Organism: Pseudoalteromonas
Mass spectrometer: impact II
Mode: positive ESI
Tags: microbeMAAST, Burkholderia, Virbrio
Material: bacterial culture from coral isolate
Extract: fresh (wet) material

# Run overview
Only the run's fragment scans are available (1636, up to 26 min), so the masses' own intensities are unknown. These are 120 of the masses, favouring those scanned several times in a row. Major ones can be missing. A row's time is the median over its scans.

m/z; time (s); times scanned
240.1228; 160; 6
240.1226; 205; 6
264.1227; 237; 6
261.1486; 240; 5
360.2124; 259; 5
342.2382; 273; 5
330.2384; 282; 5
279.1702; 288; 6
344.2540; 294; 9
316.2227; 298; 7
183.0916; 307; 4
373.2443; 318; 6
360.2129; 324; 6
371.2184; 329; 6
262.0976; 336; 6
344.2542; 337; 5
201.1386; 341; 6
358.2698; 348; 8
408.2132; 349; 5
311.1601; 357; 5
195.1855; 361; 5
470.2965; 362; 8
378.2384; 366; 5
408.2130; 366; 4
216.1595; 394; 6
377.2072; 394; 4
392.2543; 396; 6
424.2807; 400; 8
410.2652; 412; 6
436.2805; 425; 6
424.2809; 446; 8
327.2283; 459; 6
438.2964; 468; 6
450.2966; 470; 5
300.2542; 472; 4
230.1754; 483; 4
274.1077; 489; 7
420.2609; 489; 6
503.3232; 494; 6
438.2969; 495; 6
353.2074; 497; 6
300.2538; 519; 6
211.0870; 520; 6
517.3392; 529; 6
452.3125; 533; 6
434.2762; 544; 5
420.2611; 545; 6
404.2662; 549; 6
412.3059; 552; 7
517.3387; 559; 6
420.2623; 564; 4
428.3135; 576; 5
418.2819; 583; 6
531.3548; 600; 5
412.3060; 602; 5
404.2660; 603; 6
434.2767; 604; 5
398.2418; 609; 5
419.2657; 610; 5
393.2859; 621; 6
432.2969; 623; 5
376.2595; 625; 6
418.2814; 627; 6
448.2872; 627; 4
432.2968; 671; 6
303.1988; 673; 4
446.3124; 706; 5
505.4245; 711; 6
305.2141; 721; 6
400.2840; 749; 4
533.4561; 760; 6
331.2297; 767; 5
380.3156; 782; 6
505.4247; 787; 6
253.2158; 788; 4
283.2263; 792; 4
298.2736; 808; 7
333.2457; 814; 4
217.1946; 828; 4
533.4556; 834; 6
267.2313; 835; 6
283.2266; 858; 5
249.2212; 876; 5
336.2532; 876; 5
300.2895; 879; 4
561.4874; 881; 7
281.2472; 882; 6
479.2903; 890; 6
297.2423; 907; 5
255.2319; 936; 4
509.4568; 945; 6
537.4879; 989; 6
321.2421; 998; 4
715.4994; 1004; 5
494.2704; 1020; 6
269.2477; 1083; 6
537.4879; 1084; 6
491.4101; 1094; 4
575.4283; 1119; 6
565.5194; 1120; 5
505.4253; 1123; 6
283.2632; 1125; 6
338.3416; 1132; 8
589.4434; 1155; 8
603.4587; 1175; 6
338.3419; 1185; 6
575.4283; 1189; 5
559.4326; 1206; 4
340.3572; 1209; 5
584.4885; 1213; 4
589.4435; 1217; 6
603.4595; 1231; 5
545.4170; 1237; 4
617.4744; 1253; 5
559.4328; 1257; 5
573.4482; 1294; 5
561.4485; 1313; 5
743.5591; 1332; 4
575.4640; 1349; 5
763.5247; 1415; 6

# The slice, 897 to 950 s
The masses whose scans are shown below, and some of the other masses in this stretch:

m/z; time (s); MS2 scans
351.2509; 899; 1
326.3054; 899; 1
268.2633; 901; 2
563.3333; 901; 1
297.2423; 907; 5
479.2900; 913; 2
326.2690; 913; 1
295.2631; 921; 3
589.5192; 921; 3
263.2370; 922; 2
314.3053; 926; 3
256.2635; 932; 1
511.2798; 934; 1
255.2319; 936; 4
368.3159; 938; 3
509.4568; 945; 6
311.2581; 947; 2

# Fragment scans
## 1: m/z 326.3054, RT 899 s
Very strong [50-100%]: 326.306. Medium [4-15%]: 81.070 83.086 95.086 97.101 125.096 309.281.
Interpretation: Assigned product ions: 125.096 C8H13O+, 97.101 C7H13+, 95.086 C7H11+, 83.086 C6H11+, 81.070 C6H9+. Composition C20H40NO2+; not identified further.

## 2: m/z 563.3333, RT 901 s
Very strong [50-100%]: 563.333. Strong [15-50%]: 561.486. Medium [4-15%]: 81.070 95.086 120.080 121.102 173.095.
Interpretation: Fragments with one fitting formula: 95.086 C7H11+, 81.070 C6H9+. No confident formula. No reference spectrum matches.

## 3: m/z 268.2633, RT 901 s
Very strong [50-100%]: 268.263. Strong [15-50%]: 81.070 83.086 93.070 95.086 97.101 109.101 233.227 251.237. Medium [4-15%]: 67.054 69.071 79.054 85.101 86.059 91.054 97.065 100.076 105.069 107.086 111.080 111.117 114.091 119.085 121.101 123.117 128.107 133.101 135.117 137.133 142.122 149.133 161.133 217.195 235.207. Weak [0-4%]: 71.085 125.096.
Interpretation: Assigned ions: 233.227 C17H29+, 95.086 C7H11+, 83.086 C6H11+, 81.070 C6H9+. Composition C17H34NO+; not identified further.

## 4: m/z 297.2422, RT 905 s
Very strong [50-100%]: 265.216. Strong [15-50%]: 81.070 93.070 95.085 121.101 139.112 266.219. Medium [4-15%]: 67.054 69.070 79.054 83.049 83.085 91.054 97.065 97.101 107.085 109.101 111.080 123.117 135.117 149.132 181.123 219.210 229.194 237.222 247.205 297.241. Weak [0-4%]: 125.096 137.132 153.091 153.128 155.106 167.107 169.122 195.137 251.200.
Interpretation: Neutral losses: CH4O to 265.216, C2H4O2 to 237.222. Fragments: 265.216 C17H29O2+, 139.112 C9H15O+. Tentatively the lipid FA 17:2;O methyl ester (C18H32O3, [M+H]+).

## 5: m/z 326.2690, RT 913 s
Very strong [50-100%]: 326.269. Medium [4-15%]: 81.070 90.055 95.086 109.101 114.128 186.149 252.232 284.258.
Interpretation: Fragments: 284.258 C17H34NO2+, 95.086 C7H11+, 81.070 C6H9+. Composition C19H36NO3+; not identified further.

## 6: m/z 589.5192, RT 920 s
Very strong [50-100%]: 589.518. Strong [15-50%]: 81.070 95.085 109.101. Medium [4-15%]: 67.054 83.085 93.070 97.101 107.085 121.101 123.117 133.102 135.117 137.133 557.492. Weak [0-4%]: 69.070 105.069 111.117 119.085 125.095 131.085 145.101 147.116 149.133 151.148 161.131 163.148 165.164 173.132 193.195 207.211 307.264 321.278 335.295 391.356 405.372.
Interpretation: Neutral losses: CH4O to 557.492. Tentative composition C38H69O4+. This ion alone may not settle the call.

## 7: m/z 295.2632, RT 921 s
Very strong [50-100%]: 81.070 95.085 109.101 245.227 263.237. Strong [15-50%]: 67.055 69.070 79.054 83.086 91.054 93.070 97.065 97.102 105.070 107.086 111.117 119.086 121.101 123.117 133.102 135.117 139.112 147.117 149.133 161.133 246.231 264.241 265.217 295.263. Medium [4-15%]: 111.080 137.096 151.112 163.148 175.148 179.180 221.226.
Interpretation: Neutral losses: CH4O to 263.237. Fragments: 245.227 C18H29+, 95.085 C7H11+, 81.070 C6H9+. Tentatively the lipid FA 18:1;O methyl ester (C19H36O3, [M+H-H2O]+).

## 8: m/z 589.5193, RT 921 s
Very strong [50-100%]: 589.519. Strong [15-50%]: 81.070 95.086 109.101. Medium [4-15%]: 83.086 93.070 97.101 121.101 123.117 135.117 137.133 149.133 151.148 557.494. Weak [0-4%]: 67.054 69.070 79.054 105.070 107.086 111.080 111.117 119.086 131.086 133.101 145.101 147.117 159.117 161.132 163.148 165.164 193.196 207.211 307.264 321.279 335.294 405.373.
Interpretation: Neutral losses: CH4O to 557.494. Tentative composition C38H69O4+. This ion alone may not settle the call.

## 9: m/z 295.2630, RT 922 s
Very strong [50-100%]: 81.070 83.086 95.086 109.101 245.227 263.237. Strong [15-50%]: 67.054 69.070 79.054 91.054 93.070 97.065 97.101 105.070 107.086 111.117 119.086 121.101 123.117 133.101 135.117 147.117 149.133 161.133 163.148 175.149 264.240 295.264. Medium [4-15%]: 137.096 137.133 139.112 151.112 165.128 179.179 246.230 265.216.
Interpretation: Neutral losses: CH4O to 263.237. Fragment formulas: 263.237 C18H31O+, 245.227 C18H29+, 95.086 C7H11+, 81.070 C6H9+. Tentatively the lipid FA 18:1;O methyl ester (C19H36O3, [M+H-H2O]+).

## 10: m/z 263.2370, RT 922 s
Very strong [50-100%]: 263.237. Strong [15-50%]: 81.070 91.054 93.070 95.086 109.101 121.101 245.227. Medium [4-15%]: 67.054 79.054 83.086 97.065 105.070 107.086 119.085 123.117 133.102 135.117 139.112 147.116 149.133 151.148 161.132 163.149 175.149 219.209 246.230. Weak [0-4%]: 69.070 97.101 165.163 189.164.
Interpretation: Peaks explained: 245.227 C18H29+, 109.101 C8H13+, 95.086 C7H11+, 93.070 C7H9+, 91.054 C7H7+, 81.070 C6H9+. Composition C18H31O+; not identified further. Possibly formed in the source.

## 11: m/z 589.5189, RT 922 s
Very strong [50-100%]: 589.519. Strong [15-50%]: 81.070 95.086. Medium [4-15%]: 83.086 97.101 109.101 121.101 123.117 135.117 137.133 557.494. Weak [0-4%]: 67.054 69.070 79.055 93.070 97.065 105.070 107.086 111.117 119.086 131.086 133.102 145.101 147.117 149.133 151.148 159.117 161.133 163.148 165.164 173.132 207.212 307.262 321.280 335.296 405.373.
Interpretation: Neutral losses: CH4O to 557.494. Tentative composition C38H69O4+. This ion alone may not settle the call.

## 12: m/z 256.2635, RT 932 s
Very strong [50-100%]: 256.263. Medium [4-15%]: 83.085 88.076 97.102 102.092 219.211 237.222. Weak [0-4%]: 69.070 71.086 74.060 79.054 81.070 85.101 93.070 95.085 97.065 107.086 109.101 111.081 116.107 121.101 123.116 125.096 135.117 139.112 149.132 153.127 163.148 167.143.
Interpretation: Assigned product ions: 102.092 C5H12NO+, 88.076 C4H10NO+. Likely Palmitamide, CCCCCCCCCCCCCCCC(N)=O or a close isomer (C16H33NO, [M+H]+).
Possible structures for C16H33NO [M+H]+ (probability): Palmitamide, CCCCCCCCCCCCCCCC(N)=O: 0.48; other: 0.52

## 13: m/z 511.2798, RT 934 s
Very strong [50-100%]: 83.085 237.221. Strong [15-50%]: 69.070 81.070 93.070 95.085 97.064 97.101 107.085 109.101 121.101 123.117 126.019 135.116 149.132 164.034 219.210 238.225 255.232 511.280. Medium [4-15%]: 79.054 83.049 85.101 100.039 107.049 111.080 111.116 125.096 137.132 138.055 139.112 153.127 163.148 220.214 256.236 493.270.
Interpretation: Neutral losses: H2O to 493.270. Tentative composition C29H39N2O6+.

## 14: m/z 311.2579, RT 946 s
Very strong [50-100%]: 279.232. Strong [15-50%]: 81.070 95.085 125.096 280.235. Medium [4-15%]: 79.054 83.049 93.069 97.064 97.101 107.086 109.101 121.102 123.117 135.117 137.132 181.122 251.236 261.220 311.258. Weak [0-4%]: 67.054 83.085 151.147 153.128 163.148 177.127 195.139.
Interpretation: Neutral losses: CH4O to 279.232, C2H4O2 to 251.236. Peaks explained: 279.232 C18H31O2+, 125.096 C8H13O+, 95.085 C7H11+. Likely the lipid FA 18:2;O methyl ester (C19H34O3, [M+H]+).

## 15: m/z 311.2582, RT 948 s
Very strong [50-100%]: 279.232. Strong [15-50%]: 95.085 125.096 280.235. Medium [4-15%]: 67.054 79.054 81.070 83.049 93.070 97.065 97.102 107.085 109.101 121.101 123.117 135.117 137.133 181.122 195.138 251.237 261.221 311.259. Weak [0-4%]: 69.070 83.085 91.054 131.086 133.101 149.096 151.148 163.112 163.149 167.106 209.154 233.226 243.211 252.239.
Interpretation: Neutral losses: CH4O to 279.232, C2H4O2 to 251.237. Assigned ions: 279.232 C18H31O2+, 251.237 C17H31O+, 125.096 C8H13O+, 95.085 C7H11+, 93.070 C7H9+, 81.070 C6H9+. Likely the lipid FA 18:2;O methyl ester (C19H34O3, [M+H]+).

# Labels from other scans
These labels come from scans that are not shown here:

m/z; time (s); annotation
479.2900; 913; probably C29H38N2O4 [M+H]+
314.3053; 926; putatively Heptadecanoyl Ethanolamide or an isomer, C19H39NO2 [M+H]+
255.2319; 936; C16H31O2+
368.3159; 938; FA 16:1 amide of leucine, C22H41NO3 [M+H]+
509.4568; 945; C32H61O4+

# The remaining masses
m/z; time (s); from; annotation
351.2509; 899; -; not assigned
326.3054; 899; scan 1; C20H40NO2+
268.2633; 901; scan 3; C17H34NO+
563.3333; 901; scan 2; not assigned
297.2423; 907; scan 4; tentatively FA 17:2;O methyl ester, C18H32O3 [M+H]+
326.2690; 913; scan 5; C19H36NO3+
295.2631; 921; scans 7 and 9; tentatively FA 18:1;O methyl ester, C19H36O3 [M+H-H2O]+
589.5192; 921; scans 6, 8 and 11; tentatively C38H69O4+
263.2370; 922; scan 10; C18H31O+
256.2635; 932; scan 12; likely Palmitamide or an isomer, C16H33NO [M+H]+, usually a lab contaminant
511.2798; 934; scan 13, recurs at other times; tentatively C29H39N2O6+ (perhaps background, or a peak's tail)
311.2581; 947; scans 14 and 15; likely FA 18:2;O methyl ester, C19H34O3 [M+H]+